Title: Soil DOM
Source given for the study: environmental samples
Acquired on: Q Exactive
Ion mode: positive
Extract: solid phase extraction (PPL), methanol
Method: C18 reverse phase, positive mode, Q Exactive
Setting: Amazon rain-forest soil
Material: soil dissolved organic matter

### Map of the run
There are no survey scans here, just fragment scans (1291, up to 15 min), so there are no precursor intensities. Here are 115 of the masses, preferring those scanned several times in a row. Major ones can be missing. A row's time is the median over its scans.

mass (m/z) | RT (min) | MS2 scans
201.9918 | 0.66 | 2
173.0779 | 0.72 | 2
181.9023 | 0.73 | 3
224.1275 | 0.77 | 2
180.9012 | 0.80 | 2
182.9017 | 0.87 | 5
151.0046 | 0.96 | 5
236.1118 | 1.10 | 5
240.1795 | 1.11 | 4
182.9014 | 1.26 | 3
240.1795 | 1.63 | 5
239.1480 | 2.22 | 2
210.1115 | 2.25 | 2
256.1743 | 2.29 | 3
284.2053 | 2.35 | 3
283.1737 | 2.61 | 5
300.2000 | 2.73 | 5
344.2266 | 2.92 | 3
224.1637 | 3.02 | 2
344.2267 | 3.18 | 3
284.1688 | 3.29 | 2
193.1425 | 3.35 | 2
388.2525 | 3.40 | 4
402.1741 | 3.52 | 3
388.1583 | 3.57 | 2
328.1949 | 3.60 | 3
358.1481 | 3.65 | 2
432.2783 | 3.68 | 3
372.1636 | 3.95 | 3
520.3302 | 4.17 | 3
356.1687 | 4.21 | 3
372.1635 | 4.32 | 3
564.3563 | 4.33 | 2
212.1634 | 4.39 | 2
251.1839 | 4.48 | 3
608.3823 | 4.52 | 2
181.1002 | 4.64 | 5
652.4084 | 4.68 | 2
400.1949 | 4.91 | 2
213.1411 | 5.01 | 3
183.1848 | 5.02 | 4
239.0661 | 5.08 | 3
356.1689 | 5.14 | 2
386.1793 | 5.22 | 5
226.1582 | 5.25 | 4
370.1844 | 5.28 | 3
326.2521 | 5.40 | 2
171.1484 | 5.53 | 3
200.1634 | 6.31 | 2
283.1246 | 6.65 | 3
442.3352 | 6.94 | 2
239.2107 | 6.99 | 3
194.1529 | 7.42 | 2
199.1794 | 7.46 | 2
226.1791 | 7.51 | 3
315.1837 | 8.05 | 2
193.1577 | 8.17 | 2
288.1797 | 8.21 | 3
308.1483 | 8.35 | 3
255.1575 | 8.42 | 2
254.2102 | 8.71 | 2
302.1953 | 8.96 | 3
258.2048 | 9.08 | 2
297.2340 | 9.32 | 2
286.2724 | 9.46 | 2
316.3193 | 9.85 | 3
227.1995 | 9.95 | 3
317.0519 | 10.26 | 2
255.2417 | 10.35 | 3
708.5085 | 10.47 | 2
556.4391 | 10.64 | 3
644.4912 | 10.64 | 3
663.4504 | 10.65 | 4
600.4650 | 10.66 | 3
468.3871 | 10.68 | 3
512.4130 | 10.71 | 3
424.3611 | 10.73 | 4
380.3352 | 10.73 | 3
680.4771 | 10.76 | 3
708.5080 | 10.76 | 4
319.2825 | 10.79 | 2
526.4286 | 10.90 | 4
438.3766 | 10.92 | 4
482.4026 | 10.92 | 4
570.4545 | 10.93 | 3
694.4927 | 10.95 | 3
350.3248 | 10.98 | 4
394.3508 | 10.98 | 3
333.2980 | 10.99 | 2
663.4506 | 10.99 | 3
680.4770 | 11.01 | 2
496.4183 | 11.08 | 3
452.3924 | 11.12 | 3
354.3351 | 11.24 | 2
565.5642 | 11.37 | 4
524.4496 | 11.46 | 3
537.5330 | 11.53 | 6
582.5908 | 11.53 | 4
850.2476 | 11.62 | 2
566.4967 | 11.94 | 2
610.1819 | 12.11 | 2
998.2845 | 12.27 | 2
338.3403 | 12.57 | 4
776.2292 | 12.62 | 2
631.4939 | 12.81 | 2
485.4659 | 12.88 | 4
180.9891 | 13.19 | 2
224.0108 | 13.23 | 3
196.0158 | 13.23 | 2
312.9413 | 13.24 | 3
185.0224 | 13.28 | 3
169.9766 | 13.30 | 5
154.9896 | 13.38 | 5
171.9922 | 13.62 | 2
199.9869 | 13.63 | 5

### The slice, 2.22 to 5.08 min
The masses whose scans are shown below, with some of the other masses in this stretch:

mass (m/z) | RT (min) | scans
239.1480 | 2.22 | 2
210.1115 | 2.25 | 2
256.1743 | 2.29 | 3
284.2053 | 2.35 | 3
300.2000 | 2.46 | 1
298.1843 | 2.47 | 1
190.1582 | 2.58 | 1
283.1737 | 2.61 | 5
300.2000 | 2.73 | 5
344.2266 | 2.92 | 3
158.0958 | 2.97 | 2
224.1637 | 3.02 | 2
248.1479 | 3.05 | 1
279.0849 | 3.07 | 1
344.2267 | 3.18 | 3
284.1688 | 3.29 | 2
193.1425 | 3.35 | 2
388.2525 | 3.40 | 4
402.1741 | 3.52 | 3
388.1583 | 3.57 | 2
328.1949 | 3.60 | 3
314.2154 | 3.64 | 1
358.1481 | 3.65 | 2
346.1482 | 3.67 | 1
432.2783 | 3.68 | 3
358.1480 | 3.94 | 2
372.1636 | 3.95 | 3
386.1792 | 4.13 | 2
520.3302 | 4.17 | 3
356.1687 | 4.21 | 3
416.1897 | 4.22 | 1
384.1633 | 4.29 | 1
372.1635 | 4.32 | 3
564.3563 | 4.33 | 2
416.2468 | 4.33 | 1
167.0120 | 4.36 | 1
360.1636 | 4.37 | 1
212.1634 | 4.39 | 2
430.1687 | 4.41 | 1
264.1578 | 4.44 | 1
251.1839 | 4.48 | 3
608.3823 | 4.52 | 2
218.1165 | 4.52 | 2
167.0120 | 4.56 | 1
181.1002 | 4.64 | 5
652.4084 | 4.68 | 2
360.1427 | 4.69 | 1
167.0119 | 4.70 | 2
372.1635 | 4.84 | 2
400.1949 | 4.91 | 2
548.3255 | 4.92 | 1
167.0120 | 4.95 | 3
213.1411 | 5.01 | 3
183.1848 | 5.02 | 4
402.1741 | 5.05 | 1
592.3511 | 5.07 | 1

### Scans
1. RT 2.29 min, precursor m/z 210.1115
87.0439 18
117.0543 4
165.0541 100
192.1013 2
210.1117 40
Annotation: The ion is C11H16NO3+.
Assigned peaks: 87.0439 C4H7O2+; 117.0543 C5H9O3+ (loss of C6H7N); 165.0541 C9H9O3+ (loss of C2H7N); 210.1117 C11H16NO3+ precursor

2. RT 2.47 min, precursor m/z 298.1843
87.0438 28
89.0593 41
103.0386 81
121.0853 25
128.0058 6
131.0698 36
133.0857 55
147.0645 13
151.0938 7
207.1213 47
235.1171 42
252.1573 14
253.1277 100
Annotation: C12H28NO7+; most likely C12H24O7 as [M+NH4]+. No structure assigned.
Structure candidates for C12H24O7 [M+NH4]+, most likely first: CCOC(=O)COCCOCCOCCOCCO 0.48; not listed 0.52
Assigned peaks: 87.0438 C4H7O2+; 89.0593 C4H9O2+; 103.0386 C4H7O3+; 121.0853 C5H13O3+; 131.0698 C6H11O3+; 133.0857 C6H13O3+; 147.0645 C6H11O4+; 207.1213 C9H19O5+ (loss of C3H9NO2); 235.1171 C10H19O6+; 253.1277 C10H21O7+ (loss of C2H7N)

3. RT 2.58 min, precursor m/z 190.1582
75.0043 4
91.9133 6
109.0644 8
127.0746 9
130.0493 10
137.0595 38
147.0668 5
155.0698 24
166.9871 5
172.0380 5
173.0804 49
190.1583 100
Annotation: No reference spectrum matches. Formula: undetermined.

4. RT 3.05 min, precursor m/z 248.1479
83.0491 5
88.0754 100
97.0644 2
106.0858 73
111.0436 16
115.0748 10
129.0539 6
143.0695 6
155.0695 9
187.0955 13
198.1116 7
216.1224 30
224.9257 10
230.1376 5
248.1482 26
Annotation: C11H22NO5+; most likely C11H21NO5 as [M+H]+. No structure assigned.
Structure candidates for C11H21NO5 [M+H]+, most likely first: 7-[bis(2-hydroxyethyl)amino]-7-oxoheptanoic acid, O=C(O)CCCCCC(=O)N(CCO)CCO 0.08; O=C(O)CCCCCC(=O)OCCNCCO (in silico) 0.06; not listed 0.86
Assigned peaks: 83.0491 C5H7O+; 88.0754 C4H10NO+; 106.0858 C4H12NO2+; 111.0436 C6H7O2+; 115.0748 C6H11O2+; 129.0539 C6H9O3+; 143.0695 C7H11O3+; 155.0695 C8H11O3+; 187.0955 C9H15O4+ (loss of C2H7NO); 198.1116 C10H16NO3+; 216.1224 C10H18NO4+ (loss of CH4O); 230.1376 C11H20NO4+ (loss of H2O); 248.1482 C11H22NO5+ precursor

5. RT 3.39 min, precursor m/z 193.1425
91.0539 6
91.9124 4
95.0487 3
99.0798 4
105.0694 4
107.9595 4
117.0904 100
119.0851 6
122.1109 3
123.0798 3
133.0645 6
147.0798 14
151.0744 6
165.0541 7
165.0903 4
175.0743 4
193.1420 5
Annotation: C9H21O4+; most likely C9H20O4 as [M+H]+. No structure assigned.
Assigned peaks: 91.0539 C7H7+; 99.0798 C6H11O+; 105.0694 C8H9+; 117.0904 C6H13O2+ (loss of C3H8O2); 193.1420 C9H21O4+ precursor

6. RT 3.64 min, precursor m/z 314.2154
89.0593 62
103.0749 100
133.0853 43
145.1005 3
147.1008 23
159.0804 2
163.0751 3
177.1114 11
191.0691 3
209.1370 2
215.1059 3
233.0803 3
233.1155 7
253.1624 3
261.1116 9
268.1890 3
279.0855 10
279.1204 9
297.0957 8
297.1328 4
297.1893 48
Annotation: C13H32NO7+; most likely C13H28O7 as [M+NH4]+. No structure assigned.
Structure candidates for C13H28O7 [M+NH4]+, most likely first: hexaethylene glycol monomethyl ether, COCCOCCOCCOCCOCCOCCO 0.46; not listed 0.54
Assigned peaks: 89.0593 C4H9O2+; 103.0749 C5H11O2+; 133.0853 C6H13O3+; 147.1008 C7H15O3+; 297.1893 C13H29O7+ (loss of NH3)

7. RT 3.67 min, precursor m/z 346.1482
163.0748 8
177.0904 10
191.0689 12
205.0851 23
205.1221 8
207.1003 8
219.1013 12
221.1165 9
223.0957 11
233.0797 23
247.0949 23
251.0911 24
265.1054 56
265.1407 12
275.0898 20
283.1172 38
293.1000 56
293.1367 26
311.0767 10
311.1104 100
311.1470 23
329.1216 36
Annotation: The ion is C15H24NO8+.
Assigned peaks: 163.0748 C10H11O2+; 177.0904 C11H13O2+; 205.0851 C12H13O3+; 205.1221 C13H17O2+; 207.1003 C12H15O3+; 219.1013 C13H15O3+; 221.1165 C13H17O3+; 223.0957 C12H15O4+; 233.0797 C13H13O4+; 247.0949 C14H15O4+; 251.0911 C13H15O5+; 265.1054 C14H17O5+; 275.0898 C15H15O5+; 283.1172 C14H19O6+ (loss of CH5NO2); 293.1000 C15H17O6+ (loss of 2 H2O + NH3); 311.1104 C15H19O7+ (loss of H2O + NH3); 329.1216 C15H21O8+ (loss of NH3)

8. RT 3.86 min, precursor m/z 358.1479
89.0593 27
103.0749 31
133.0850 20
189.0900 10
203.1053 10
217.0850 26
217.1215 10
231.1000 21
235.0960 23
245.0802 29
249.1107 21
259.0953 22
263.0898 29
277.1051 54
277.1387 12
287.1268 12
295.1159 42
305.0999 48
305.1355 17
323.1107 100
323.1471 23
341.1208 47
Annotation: C16H24NO8+; most likely C16H20O8 as [M+NH4]+. No structure assigned.
Assigned peaks: 89.0593 C4H9O2+; 103.0749 C5H11O2+; 133.0850 C6H13O3+; 189.0900 C12H13O2+; 203.1053 C13H15O2+; 217.0850 C13H13O3+; 217.1215 C14H17O2+; 231.1000 C14H15O3+; 235.0960 C13H15O4+; 245.0802 C14H13O4+; 249.1107 C14H17O4+; 259.0953 C15H15O4+; 263.0898 C14H15O5+; 277.1051 C15H17O5+; 295.1159 C15H19O6+ (loss of CH5NO2); 305.0999 C16H17O6+ (loss of 2 H2O + NH3); 323.1107 C16H19O7+ (loss of H2O + NH3); 341.1208 C16H21O8+ (loss of NH3)

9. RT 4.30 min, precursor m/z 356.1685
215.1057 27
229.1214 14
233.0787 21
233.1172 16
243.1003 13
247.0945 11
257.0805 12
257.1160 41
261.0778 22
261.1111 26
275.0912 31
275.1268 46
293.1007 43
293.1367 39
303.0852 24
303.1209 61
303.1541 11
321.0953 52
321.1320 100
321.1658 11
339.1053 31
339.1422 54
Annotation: Likely calcium adduct ion: CaC13H32O8+.

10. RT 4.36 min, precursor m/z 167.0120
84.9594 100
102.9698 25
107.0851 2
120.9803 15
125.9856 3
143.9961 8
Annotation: Reads as inorganic or metal-containing ion.

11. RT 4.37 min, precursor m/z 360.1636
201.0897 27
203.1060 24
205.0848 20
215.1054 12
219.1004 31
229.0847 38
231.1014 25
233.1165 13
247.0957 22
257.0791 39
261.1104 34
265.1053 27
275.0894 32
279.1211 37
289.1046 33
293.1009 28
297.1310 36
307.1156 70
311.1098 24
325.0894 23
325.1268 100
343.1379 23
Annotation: C16H26NO8+; most likely C16H22O8 as [M+NH4]+. No structure assigned.
Assigned peaks: 201.0897 C13H13O2+; 203.1060 C13H15O2+; 215.1054 C14H15O2+; 219.1004 C13H15O3+; 229.0847 C14H13O3+; 231.1014 C14H15O3+; 233.1165 C14H17O3+; 247.0957 C14H15O4+; 257.0791 C15H13O4+; 261.1104 C15H17O4+; 265.1053 C14H17O5+; 275.0894 C15H15O5+; 279.1211 C15H19O5+; 293.1009 C15H17O6+; 307.1156 C16H19O6+ (loss of 2 H2O + NH3); 325.1268 C16H21O7+ (loss of H2O + NH3); 343.1379 C16H23O8+ (loss of NH3)

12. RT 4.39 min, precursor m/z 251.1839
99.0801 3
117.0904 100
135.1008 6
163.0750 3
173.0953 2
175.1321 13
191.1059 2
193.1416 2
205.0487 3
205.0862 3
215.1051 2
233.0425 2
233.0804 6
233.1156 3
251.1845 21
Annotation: C12H27O5+; most likely C12H26O5 as [M+H]+. No structure assigned. This scan alone may not settle the call.
Structure candidates for C12H26O5 [M+H]+, most likely first: Tetrapropylene glycol, CC(O)COC(C)COC(C)COC(C)CO 0.37; 3-[3-[3-(3-hydroxypropoxy)propoxy]propoxy]propan-1-ol, OCCCOCCCOCCCOCCCO 0.10; CC(O)COC(C)COCC(C)OCC(C)O 0.06; not listed 0.47
Assigned peaks: 117.0904 C6H13O2+; 135.1008 C6H15O3+; 175.1321 C9H19O3+ (loss of C3H8O2); 251.1845 C12H27O5+ precursor

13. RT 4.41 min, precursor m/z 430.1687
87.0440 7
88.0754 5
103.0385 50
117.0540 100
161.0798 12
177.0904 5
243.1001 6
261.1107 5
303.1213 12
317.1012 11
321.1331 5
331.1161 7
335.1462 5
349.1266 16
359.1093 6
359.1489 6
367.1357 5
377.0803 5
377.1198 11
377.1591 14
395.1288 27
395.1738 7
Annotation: C19H28NO10+; most likely C19H24O10 as [M+NH4]+. No structure assigned.
Assigned peaks: 87.0440 C4H7O2+; 103.0385 C4H7O3+; 117.0540 C5H9O3+; 161.0798 C7H13O4+; 177.0904 C11H13O2+; 261.1107 C15H17O4+; 303.1213 C17H19O5+; 317.1012 C17H17O6+; 331.1161 C18H19O6+; 349.1266 C18H21O7+

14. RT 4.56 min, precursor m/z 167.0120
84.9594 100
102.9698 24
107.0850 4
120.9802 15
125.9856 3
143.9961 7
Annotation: Reads as inorganic or metal-containing ion.

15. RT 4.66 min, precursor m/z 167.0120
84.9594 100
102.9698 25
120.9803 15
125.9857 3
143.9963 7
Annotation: Reads as inorganic or metal-containing ion.

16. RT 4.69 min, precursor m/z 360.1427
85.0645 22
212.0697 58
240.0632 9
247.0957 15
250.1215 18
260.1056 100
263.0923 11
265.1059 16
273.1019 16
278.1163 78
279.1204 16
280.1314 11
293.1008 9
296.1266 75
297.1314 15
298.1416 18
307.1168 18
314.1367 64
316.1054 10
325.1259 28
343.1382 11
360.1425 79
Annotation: C19H22NO6+; most likely C19H21NO6 as [M+H]+. No structure assigned.
Assigned peaks: 85.0645 C5H9O+; 212.0697 C13H10NO2+; 247.0957 C14H15O4+; 250.1215 C17H16NO+; 260.1056 C18H14NO+; 263.0923 C17H13NO2+•; 265.1059 C14H17O5+ (loss of C5H5NO); 278.1163 C18H16NO2+; 280.1314 C18H18NO2+ (loss of CH4O4); 293.1008 C15H17O6+ (loss of C4H5N); 296.1266 C18H18NO3+ (loss of CH2O2 + H2O); 298.1416 C18H20NO3+ (loss of CH2O3); 307.1168 C16H19O6+ (loss of C3H3N); 314.1367 C18H20NO4+ (loss of CH2O2); 360.1425 C19H22NO6+ precursor

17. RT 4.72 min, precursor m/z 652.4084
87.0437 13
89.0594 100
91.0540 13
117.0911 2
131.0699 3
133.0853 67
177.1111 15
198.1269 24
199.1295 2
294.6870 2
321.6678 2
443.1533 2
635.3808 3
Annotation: Ion formula probably C28H62NO15+.
Assigned peaks: 87.0437 C4H7O2+; 89.0594 C4H9O2+; 91.0540 C7H7+; 133.0853 C6H13O3+; 177.1111 C8H17O4+; 198.1269 C14H16N+

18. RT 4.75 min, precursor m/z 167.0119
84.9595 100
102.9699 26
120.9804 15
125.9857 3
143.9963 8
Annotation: Reads as inorganic or metal-containing ion.

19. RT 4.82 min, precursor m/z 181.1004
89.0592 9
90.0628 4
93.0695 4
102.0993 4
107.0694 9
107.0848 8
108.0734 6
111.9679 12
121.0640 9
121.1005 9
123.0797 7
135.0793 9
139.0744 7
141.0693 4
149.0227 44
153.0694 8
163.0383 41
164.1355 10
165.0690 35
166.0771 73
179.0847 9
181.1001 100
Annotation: Ion formula probably C14H13+.

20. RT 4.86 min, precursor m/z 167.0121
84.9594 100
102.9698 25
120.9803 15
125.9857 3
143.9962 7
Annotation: Reads as inorganic or metal-containing ion.

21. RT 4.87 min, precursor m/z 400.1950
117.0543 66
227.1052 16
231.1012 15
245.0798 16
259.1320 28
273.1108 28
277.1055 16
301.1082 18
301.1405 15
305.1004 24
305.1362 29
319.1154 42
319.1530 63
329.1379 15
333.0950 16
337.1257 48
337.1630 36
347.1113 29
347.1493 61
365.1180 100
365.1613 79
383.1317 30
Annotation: The ion is C19H30NO8+. This scan alone may not settle the call.

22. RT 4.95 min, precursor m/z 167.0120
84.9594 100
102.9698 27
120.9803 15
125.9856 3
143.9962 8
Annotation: Reads as inorganic or metal-containing ion.

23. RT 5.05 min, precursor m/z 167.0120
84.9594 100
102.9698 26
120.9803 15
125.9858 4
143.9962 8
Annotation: Reads as inorganic or metal-containing ion.

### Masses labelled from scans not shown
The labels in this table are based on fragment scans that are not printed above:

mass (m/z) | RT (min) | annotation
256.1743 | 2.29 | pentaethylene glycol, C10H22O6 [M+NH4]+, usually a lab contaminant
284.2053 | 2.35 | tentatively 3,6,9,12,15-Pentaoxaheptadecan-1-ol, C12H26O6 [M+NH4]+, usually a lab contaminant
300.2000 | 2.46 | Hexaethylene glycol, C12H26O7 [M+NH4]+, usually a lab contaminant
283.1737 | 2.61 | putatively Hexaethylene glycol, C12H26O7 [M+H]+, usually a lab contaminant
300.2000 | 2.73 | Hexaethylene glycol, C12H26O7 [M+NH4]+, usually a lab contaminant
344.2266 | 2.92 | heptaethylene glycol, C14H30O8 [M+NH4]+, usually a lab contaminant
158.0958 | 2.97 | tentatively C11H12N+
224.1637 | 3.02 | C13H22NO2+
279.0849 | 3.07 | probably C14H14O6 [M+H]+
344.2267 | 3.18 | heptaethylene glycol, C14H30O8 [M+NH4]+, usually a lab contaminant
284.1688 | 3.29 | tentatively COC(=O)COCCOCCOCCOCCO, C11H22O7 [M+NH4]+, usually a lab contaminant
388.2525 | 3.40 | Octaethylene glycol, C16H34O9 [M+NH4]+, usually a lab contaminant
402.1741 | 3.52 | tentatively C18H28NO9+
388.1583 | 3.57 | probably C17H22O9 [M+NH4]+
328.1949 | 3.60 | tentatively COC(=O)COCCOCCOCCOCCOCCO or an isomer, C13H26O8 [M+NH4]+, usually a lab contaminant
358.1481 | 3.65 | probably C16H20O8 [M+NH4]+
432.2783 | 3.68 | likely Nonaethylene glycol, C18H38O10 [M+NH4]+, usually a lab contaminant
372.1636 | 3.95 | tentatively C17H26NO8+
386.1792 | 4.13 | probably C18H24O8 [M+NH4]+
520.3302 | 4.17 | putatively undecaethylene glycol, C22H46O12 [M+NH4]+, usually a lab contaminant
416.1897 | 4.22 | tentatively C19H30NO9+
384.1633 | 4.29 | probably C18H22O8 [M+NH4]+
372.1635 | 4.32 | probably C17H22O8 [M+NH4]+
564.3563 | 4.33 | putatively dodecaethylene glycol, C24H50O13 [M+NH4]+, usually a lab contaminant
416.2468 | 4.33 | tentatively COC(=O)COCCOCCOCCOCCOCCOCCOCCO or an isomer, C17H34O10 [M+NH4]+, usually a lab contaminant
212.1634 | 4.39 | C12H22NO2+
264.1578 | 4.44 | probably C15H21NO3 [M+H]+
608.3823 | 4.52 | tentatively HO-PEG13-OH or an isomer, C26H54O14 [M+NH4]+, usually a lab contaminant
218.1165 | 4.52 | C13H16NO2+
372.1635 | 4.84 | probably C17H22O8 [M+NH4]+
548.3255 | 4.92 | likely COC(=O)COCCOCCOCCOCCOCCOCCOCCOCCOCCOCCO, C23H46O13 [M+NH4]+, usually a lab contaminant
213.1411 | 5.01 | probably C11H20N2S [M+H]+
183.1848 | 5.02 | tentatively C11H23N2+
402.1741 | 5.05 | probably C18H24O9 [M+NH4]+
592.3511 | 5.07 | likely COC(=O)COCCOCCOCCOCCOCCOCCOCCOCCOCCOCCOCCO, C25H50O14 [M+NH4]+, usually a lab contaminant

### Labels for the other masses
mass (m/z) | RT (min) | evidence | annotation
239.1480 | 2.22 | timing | probably [M+H]+ of the molecule that gives 256.1743 (pentaethylene glycol), usually a lab contaminant
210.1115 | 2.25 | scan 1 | C11H16NO3+
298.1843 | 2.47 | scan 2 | probably C12H24O7 [M+NH4]+
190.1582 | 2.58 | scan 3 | not assigned
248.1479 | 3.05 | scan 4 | probably C11H21NO5 [M+H]+
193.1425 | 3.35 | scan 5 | probably C9H20O4 [M+H]+
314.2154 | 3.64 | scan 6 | probably C13H28O7 [M+NH4]+
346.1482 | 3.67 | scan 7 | C15H24NO8+
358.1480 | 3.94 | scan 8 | probably C16H20O8 [M+NH4]+
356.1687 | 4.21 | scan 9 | probably a calcium adduct ion
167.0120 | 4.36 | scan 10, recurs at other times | probably an inorganic or metal-containing ion (perhaps background, or a peak's tail)
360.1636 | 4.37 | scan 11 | probably C16H22O8 [M+NH4]+
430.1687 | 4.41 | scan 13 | probably C19H24O10 [M+NH4]+
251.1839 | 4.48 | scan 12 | probably C12H26O5 [M+H]+
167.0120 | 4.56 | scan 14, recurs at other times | probably an inorganic or metal-containing ion (perhaps background, or a peak's tail)
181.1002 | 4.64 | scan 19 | tentatively C14H13+
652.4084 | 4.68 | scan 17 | tentatively C28H62NO15+, in a PEG-type series, so probably a contaminant
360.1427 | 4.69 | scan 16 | probably C19H21NO6 [M+H]+
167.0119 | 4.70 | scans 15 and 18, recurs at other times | probably an inorganic or metal-containing ion (perhaps background, or a peak's tail)
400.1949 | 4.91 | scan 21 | probably C19H30NO8+
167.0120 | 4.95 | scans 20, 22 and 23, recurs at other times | probably an inorganic or metal-containing ion (perhaps background, or a peak's tail)

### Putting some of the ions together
- At 2.29 min, 2 masses probably come from one molecule, pentaethylene glycol (C10H22O6), usually a lab contaminant: 256.1743 [M+NH4]+ and 239.1480 [M+H]+.